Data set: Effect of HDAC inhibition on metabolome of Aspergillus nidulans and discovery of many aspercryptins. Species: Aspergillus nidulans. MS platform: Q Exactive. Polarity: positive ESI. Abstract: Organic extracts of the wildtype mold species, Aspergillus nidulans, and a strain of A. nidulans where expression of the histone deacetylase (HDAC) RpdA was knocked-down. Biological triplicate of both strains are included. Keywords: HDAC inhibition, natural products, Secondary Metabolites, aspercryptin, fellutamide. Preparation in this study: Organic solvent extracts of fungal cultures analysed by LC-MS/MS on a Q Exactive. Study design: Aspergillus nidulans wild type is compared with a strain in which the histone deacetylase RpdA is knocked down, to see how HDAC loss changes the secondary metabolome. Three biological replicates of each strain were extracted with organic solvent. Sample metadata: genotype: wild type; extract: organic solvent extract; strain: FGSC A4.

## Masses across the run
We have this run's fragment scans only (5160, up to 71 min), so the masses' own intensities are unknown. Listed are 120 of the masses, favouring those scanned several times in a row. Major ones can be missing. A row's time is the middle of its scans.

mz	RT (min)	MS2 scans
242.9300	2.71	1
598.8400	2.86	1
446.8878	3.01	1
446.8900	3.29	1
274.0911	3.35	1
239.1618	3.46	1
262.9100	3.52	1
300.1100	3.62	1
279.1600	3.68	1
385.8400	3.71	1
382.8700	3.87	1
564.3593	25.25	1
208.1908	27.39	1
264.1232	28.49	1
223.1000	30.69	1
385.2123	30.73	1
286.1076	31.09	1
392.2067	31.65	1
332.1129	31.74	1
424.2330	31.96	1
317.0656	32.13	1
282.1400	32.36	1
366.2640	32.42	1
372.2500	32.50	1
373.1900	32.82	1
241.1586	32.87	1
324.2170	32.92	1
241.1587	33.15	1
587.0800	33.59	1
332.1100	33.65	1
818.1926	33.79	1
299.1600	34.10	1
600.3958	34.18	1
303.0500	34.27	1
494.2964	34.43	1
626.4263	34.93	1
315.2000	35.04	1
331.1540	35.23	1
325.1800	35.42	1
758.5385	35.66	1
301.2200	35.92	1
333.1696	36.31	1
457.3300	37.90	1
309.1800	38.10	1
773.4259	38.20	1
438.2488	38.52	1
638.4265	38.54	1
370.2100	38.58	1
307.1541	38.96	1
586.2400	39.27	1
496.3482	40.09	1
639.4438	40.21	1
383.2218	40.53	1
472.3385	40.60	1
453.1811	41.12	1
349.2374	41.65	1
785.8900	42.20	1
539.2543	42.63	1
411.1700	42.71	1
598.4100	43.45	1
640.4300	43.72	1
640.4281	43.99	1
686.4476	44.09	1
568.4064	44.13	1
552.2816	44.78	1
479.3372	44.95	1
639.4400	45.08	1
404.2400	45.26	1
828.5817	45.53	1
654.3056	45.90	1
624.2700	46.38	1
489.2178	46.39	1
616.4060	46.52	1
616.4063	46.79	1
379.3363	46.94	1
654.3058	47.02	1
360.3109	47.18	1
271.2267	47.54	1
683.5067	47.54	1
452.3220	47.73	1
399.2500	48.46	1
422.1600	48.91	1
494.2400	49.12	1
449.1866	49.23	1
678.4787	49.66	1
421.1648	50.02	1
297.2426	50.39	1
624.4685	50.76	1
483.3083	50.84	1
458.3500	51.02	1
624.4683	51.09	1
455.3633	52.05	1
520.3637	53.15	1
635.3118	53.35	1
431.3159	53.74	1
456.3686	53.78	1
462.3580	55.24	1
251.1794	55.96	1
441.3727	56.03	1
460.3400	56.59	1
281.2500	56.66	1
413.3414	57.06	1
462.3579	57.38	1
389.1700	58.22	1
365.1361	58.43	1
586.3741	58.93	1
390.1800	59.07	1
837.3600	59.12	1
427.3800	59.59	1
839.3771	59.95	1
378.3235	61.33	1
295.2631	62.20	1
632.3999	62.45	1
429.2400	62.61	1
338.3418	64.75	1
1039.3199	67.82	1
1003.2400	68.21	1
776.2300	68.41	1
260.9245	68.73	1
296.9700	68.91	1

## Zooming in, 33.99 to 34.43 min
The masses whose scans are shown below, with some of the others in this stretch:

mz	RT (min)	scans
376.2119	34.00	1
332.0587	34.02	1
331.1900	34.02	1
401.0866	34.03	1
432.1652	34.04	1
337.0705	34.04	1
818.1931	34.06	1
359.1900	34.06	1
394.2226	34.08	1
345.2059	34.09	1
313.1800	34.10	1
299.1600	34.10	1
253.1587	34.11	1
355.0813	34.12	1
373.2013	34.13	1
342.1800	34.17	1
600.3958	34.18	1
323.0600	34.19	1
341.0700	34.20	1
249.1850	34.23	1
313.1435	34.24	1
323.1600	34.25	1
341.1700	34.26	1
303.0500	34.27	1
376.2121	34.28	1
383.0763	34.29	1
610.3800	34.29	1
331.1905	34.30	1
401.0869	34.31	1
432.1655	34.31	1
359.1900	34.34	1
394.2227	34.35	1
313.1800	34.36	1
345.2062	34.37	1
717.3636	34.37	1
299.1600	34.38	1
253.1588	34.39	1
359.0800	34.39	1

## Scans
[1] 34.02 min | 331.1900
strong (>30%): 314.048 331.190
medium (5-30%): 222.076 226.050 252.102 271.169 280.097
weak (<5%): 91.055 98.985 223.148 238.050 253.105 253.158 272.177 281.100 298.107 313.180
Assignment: Best ion formula, uncertain: C20H27O4+. This ion alone may not settle the call. Some main peaks are unassigned, so the spectrum may be mixed.

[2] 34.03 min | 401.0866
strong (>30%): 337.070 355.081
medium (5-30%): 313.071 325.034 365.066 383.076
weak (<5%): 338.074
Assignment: Ion formula C20H17O9+; adduct and structure open. (p = 1.00). Class: Anthracenes.
Assigned peaks:
313.071: C17H13O6+ (C3H4O3 lost)
325.034: C17H9O7+ (C3H8O2 lost)
337.070: C19H13O6+ (CH2O2 + H2O lost)
355.081: C19H15O7+ (CH2O2 lost)
365.066: C20H13O7+ (2 H2O lost)
383.076: C20H15O8+ (H2O lost)

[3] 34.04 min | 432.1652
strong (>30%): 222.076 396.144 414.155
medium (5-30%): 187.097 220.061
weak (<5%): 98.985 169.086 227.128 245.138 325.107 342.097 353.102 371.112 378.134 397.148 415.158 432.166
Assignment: Likely formula C22H25NO8 ([M+H]+, ion C22H26NO8+). (p = 0.86).
Assigned peaks:
187.097: C9H15O4+
220.061: C11H10NO4+
222.076: C11H12NO4+
371.112: C20H19O7+ (C2H7NO lost)
396.144: C22H22NO6+ (2 H2O lost)
414.155: C22H24NO7+ (H2O lost)
432.166: C22H26NO8+ precursor

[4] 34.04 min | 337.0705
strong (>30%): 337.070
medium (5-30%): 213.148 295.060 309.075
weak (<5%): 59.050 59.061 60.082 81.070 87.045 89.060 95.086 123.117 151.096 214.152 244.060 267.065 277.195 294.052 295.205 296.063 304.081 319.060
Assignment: Likely formula C19H12O6 ([M+H]+, ion C19H13O6+). (p = 0.85).
Assigned peaks:
267.065: C16H11O4+ (C3H2O2 lost)
295.060: C17H11O5+ (C2H2O lost)
309.075: C18H13O5+ (CO lost)
319.060: C19H11O5+ (H2O lost)
337.070: C19H13O6+ precursor

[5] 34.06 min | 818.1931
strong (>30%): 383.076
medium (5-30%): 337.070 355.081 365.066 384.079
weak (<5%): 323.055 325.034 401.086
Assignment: Likely formula C20H16O9 ([2M+NH4]+, ion C40H36NO18+). This ion alone may not settle the call. (p = 0.90).
Assigned peaks:
325.034: C17H9O7+
337.070: C19H13O6+
355.081: C19H15O7+
365.066: C20H13O7+
383.076: C20H15O8+

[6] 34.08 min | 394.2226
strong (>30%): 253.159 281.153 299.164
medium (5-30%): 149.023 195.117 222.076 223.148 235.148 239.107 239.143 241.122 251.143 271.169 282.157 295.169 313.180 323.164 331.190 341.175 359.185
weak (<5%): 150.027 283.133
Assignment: Likely formula C21H28O6 ([M+NH4]+, ion C21H32NO6+). (p = 0.99).
Assigned peaks:
149.023: C8H5O3+
195.117: C15H15+
222.076: C11H12NO4+ (C10H20O2 lost)
235.148: C18H19+
251.143: C18H19O+
253.159: C18H21O+
271.169: C18H23O2+ (C3H9NO4 lost)
281.153: C19H21O2+
283.133: C18H19O3+
295.169: C20H23O2+
299.164: C19H23O3+
313.180: C20H25O3+
323.164: C21H23O3+
331.190: C20H27O4+ (CH5NO2 lost)
341.175: C21H25O4+ (2 H2O + NH3 lost)
359.185: C21H27O5+ (H2O + NH3 lost)

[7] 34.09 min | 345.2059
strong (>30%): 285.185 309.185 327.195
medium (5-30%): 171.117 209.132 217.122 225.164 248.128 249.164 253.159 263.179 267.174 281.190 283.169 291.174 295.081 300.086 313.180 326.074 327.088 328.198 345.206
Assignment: Likely formula C21H28O4 ([M+H]+, ion C21H29O4+). (p = 0.73).
Assigned peaks:
171.117: C13H15+ (C8H14O4 lost)
209.132: C16H17+ (C5H12O4 lost)
217.122: C14H17O2+ (C7H12O2 lost)
225.164: C17H21+ (C4H8O4 lost)
249.164: C19H21+
253.159: C18H21O+ (C3H8O3 lost)
263.179: C20H23+
267.174: C19H23O+ (C2H6O3 lost)
281.190: C20H25O+ (CH2O2 + H2O lost)
283.169: C19H23O2+ (C2H6O2 lost)
285.185: C19H25O2+ (C2H4O2 lost)
291.174: C21H23O+ (3 H2O lost)
309.185: C21H25O2+ (2 H2O lost)
313.180: C20H25O3+ (CH4O lost)
327.195: C21H27O3+ (H2O lost)
345.206: C21H29O4+ precursor

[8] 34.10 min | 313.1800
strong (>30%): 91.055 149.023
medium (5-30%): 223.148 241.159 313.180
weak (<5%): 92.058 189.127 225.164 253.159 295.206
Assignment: Ion formula C20H25O3+; adduct and structure open. (p = 1.00).
Assigned peaks:
91.055: C7H7+
149.023: C8H5O3+ (C12H20 lost)
223.148: C17H19+ (C3H6O3 lost)
241.159: C17H21O+ (C3H4O2 lost)
313.180: C20H25O3+ precursor

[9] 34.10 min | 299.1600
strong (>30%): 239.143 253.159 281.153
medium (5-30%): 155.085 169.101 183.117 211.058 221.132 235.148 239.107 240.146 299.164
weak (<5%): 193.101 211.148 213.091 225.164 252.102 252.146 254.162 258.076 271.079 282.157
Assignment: Unassigned.

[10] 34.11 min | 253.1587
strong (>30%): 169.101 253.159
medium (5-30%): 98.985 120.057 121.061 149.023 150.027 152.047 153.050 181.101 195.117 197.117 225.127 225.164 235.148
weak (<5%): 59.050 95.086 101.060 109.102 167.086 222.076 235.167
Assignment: Ion formula C18H21O+; adduct and structure open. (p = 1.00).
Assigned peaks:
59.050: C3H7O+ (C15H14 lost)
95.086: C7H11+ (C11H10O lost)
109.102: C8H13+ (C10H8O lost)
120.057: C8H8O+•
167.086: C13H11+ (C5H10O lost)
169.101: C13H13+ (C5H8O lost)
181.101: C14H13+ (C4H8O lost)
195.117: C15H15+ (C3H6O lost)
225.127: C16H17O+ (C2H4 lost)
225.164: C17H21+ (CO lost)
235.148: C18H19+ (H2O lost)
253.159: C18H21O+ precursor

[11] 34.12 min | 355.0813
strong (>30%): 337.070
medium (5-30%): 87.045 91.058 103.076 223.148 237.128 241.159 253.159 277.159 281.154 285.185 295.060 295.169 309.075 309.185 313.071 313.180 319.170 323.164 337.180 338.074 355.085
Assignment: Likely formula C19H14O7 ([M+H]+, ion C19H15O7+). (p = 0.96).
Assigned peaks:
87.045: C4H7O2+
295.060: C17H11O5+ (C2H4O2 lost)
309.075: C18H13O5+ (CH2O2 lost)
313.071: C17H13O6+ (C2H2O lost)
337.070: C19H13O6+ (H2O lost)
355.085: C19H15O7+ precursor

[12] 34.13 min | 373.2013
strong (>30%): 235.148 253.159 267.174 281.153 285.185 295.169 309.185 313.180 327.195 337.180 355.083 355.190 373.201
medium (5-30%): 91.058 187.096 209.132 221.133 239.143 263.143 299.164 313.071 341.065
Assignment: Ion formula C22H29O5+; adduct and structure open. (p = 1.00).
Assigned peaks:
187.096: C9H15O4+ (C13H14O lost)
209.132: C16H17+ (C6H12O5 lost)
221.133: C17H17+ (C5H12O5 lost)
235.148: C18H19+ (C4H10O5 lost)
239.143: C17H19O+ (C5H10O4 lost)
253.159: C18H21O+ (C4H8O4 lost)
263.143: C19H19O+
267.174: C19H23O+ (C3H6O4 lost)
281.153: C19H21O2+ (C3H8O3 lost)
285.185: C19H25O2+ (C3H4O3 lost)
295.169: C20H23O2+ (C2H6O3 lost)
299.164: C19H23O3+ (C3H6O2 lost)
309.185: C21H25O2+ (CH2O2 + H2O lost)
313.180: C20H25O3+ (C2H4O2 lost)
327.195: C21H27O3+ (CH2O2 lost)
337.180: C22H25O3+ (2 H2O lost)
355.190: C22H27O4+ (H2O lost)
373.201: C22H29O5+ precursor

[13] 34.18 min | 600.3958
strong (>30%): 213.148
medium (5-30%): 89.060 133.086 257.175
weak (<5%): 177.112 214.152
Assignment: Likely formula C28H54O12 ([M+NH4]+, ion C28H58NO12+). (p = 0.99).
Assigned peaks:
89.060: C4H9O2+
133.086: C6H13O3+
213.148: C12H21O3+
257.175: C14H25O4+

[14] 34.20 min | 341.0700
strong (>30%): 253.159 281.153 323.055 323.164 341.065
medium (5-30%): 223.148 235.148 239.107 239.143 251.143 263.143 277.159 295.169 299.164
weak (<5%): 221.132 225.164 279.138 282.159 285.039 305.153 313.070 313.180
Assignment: Reads as calcium adduct ion (CaC14H20NO4Cl+). (p = 0.52)

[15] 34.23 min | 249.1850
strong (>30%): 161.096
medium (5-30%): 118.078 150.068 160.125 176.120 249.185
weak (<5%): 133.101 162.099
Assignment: Ion formula C16H25O2+; adduct and structure open. (p = 0.98).
Assigned peaks:
118.078: C9H10+•
150.068: C9H10O2+•
160.125: C12H16+•
161.096: C11H13O+ (C5H12O lost)
176.120: C12H16O+•
249.185: C16H25O2+ precursor

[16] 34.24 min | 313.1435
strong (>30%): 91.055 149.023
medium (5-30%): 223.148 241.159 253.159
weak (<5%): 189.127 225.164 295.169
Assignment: Ion formula C19H21O4+; adduct and structure open. (p = 1.00). Class: Benzene and substituted derivatives.
Assigned peaks:
91.055: C7H7+
149.023: C8H5O3+ (C11H16O lost)
223.148: C17H19+ (C2H2O4 lost)
241.159: C17H21O+ (C2O3 lost)

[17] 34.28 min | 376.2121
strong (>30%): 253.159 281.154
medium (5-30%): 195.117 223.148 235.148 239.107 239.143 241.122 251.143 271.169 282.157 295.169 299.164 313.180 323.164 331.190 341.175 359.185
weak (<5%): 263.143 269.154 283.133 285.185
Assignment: Ion formula C21H30NO5+; adduct and structure open. (p = 0.99).
Assigned peaks:
195.117: C15H15+ (C6H15NO5 lost)
223.148: C17H19+ (C4H11NO5 lost)
235.148: C18H19+
239.143: C17H19O+ (C4H11NO4 lost)
241.122: C16H17O2+ (C5H13NO3 lost)
251.143: C18H19O+
253.159: C18H21O+ (C3H9NO4 lost)
271.169: C18H23O2+ (C3H7NO3 lost)
281.154: C19H21O2+
283.133: C18H19O3+
295.169: C20H23O2+
299.164: C19H23O3+ (C2H7NO2 lost)
313.180: C20H25O3+ (CH5NO2 lost)
323.164: C21H23O3+ (2 H2O + NH3 lost)
331.190: C20H27O4+ (CH3NO lost)
341.175: C21H25O4+ (H2O + NH3 lost)
359.185: C21H27O5+ (NH3 lost)

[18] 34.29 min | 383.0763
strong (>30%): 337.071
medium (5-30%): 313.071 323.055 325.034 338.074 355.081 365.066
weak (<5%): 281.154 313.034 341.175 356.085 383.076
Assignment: Ion formula C20H15O8+; adduct and structure open. (p = 0.98).
Assigned peaks:
313.071: C17H13O6+ (C3H2O2 lost)
323.055: C18H11O6+ (C2H4O2 lost)
325.034: C17H9O7+ (C3H6O lost)
337.071: C19H13O6+ (CH2O2 lost)
355.081: C19H15O7+ (CO lost)
365.066: C20H13O7+ (H2O lost)
383.076: C20H15O8+ precursor

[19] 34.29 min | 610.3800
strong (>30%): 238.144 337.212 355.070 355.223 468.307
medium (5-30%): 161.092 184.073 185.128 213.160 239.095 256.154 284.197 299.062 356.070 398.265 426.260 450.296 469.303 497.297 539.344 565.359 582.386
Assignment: Precursor loses CO to 582.386, CH3NO to 565.359. Low-mass fragments fit 161.092 C6H13N2O3+.

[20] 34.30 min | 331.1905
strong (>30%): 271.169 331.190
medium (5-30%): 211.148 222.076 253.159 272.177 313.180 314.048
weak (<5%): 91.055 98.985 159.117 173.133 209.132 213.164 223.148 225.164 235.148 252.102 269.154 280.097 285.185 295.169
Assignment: Ion formula C20H27O4+; adduct and structure open. (p = 0.99).
Assigned peaks:
159.117: C12H15+ (C8H12O4 lost)
209.132: C16H17+ (C4H10O4 lost)
211.148: C16H19+ (C4H8O4 lost)
223.148: C17H19+ (C3H8O4 lost)
225.164: C17H21+ (C3H6O4 lost)
253.159: C18H21O+ (C2H6O3 lost)
269.154: C18H21O2+ (C2H6O2 lost)
271.169: C18H23O2+ (C2H4O2 lost)
285.185: C19H25O2+ (CH2O2 lost)
295.169: C20H23O2+ (2 H2O lost)
313.180: C20H25O3+ (H2O lost)
331.190: C20H27O4+ precursor

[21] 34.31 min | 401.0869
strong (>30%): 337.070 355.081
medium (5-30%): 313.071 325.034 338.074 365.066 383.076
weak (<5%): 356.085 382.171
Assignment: Ion formula C20H17O9+; adduct and structure open. (p = 1.00). Class: Anthracenes.
Assigned peaks:
313.071: C17H13O6+ (C3H4O3 lost)
325.034: C17H9O7+ (C3H8O2 lost)
337.070: C19H13O6+ (CH2O2 + H2O lost)
355.081: C19H15O7+ (CH2O2 lost)
365.066: C20H13O7+ (2 H2O lost)
383.076: C20H15O8+ (H2O lost)

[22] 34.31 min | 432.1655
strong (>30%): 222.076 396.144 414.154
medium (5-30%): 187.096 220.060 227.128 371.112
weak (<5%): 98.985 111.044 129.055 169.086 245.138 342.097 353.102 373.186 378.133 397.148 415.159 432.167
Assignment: Likely formula C22H25NO8 ([M+H]+, ion C22H26NO8+). (p = 0.86).
Assigned peaks:
111.044: C6H7O2+
187.096: C9H15O4+
220.060: C11H10NO4+
222.076: C11H12NO4+
227.128: C12H19O4+
245.138: C12H21O5+ (C10H5NO3 lost)
371.112: C20H19O7+ (C2H7NO lost)
396.144: C22H22NO6+ (2 H2O lost)
414.154: C22H24NO7+ (H2O lost)
432.167: C22H26NO8+ precursor

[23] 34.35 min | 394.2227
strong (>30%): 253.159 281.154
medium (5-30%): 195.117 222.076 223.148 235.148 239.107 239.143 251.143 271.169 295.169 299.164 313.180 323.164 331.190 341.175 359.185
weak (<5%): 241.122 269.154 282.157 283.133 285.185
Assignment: Likely formula C21H28O6 ([M+NH4]+, ion C21H32NO6+). (p = 0.99).
Assigned peaks:
195.117: C15H15+
222.076: C11H12NO4+ (C10H20O2 lost)
235.148: C18H19+
251.143: C18H19O+
253.159: C18H21O+
269.154: C18H21O2+
271.169: C18H23O2+ (C3H9NO4 lost)
281.154: C19H21O2+
285.185: C19H25O2+ (C2H7NO4 lost)
295.169: C20H23O2+
299.164: C19H23O3+
313.180: C20H25O3+
323.164: C21H23O3+
331.190: C20H27O4+ (CH5NO2 lost)
341.175: C21H25O4+ (2 H2O + NH3 lost)
359.185: C21H27O5+ (H2O + NH3 lost)

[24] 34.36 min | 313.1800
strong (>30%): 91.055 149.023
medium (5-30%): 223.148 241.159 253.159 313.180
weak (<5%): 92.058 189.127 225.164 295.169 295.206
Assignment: Ion formula C20H25O3+; adduct and structure open. (p = 1.00).
Assigned peaks:
91.055: C7H7+
149.023: C8H5O3+ (C12H20 lost)
223.148: C17H19+ (C3H6O3 lost)
241.159: C17H21O+ (C3H4O2 lost)
253.159: C18H21O+ (C2H4O2 lost)
313.180: C20H25O3+ precursor

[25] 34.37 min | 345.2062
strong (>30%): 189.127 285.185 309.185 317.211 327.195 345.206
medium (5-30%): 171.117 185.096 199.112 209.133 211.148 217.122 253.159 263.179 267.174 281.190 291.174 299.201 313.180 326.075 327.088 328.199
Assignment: Ion formula C21H29O4+; adduct and structure open. (p = 1.00).
Assigned peaks:
171.117: C13H15+ (C8H14O4 lost)
185.096: C13H13O+ (C8H16O3 lost)
189.127: C13H17O+ (C8H12O3 lost)
199.112: C14H15O+ (C7H14O3 lost)
209.133: C16H17+ (C5H12O4 lost)
211.148: C16H19+ (C5H10O4 lost)
217.122: C14H17O2+ (C7H12O2 lost)
253.159: C18H21O+ (C3H8O3 lost)
263.179: C20H23+
267.174: C19H23O+ (C2H6O3 lost)
281.190: C20H25O+ (CH2O2 + H2O lost)
285.185: C19H25O2+ (C2H4O2 lost)
291.174: C21H23O+ (3 H2O lost)
299.201: C20H27O2+ (CH2O2 lost)
309.185: C21H25O2+ (2 H2O lost)
313.180: C20H25O3+ (CH4O lost)
317.211: C20H29O3+ (CO lost)
327.195: C21H27O3+ (H2O lost)
345.206: C21H29O4+ precursor

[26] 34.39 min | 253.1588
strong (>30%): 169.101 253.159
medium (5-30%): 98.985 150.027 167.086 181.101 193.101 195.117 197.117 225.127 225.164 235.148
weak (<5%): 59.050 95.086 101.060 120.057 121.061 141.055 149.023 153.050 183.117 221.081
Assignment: Ion formula C18H21O+; adduct and structure open. (p = 1.00).
Assigned peaks:
59.050: C3H7O+ (C15H14 lost)
95.086: C7H11+ (C11H10O lost)
167.086: C13H11+ (C5H10O lost)
169.101: C13H13+ (C5H8O lost)
181.101: C14H13+ (C4H8O lost)
183.117: C14H15+ (C4H6O lost)
193.101: C15H13+ (C3H8O lost)
195.117: C15H15+ (C3H6O lost)
225.127: C16H17O+ (C2H4 lost)
225.164: C17H21+ (CO lost)
235.148: C18H19+ (H2O lost)
253.159: C18H21O+ precursor

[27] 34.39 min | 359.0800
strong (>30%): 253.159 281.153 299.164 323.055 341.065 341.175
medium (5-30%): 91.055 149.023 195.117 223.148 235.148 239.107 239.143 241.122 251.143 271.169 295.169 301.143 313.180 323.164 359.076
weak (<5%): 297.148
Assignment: Reads as calcium adduct ion (CaC14H22NO5Cl+). (p = 0.51)

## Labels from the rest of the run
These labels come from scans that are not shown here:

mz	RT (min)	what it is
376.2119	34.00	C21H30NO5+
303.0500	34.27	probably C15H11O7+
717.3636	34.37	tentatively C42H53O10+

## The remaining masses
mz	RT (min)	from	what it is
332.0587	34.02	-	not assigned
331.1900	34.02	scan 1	tentatively C20H27O4+ (the spectrum may be mixed)
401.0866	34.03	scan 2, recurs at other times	C20H17O9+ (perhaps background, or a peak's tail)
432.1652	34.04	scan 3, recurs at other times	probably C22H25NO8 [M+H]+ (perhaps background, or a peak's tail)
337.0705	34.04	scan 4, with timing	probably [M+H-H2O]+ of the molecule that gives 355.0813 (C19H14O7)
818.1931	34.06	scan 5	probably C20H16O9 [2M+NH4]+
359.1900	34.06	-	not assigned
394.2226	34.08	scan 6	probably C21H28O6 [M+NH4]+
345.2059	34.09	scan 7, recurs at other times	probably C21H28O4 [M+H]+ (perhaps background, or a peak's tail)
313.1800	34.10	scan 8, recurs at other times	C20H25O3+ (perhaps background, or a peak's tail)
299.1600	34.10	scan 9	not assigned
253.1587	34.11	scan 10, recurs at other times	C18H21O+ (perhaps background, or a peak's tail)
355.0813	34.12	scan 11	probably C19H14O7 [M+H]+
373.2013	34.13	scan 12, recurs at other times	C22H29O5+ (perhaps background, or a peak's tail)
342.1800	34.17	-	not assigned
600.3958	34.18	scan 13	probably C28H54O12 [M+NH4]+
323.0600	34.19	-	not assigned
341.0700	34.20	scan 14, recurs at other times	probably a calcium adduct ion (perhaps background, or a peak's tail)
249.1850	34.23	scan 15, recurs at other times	C16H25O2+ (perhaps background, or a peak's tail)
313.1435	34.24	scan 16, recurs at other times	C19H21O4+ (perhaps background, or a peak's tail)
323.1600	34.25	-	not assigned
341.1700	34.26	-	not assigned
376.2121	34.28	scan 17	C21H30NO5+
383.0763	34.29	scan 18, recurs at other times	C20H15O8+ (perhaps background, or a peak's tail)
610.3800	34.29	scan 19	not assigned
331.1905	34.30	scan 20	C20H27O4+
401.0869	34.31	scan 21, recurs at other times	C20H17O9+ (perhaps background, or a peak's tail)
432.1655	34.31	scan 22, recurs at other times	probably C22H25NO8 [M+H]+ (perhaps background, or a peak's tail)
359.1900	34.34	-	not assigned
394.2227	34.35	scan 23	probably C21H28O6 [M+NH4]+
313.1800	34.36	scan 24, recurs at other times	C20H25O3+ (perhaps background, or a peak's tail)
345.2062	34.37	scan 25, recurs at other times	C21H29O4+ (perhaps background, or a peak's tail)
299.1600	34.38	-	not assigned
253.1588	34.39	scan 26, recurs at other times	C18H21O+ (perhaps background, or a peak's tail)
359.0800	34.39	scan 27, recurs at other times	probably a calcium adduct ion (perhaps background, or a peak's tail)

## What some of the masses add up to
- At 34.12 min, 2 masses probably come from one molecule, C19H14O7: 355.0813 [M+H]+ and 337.0705 [M+H-H2O]+.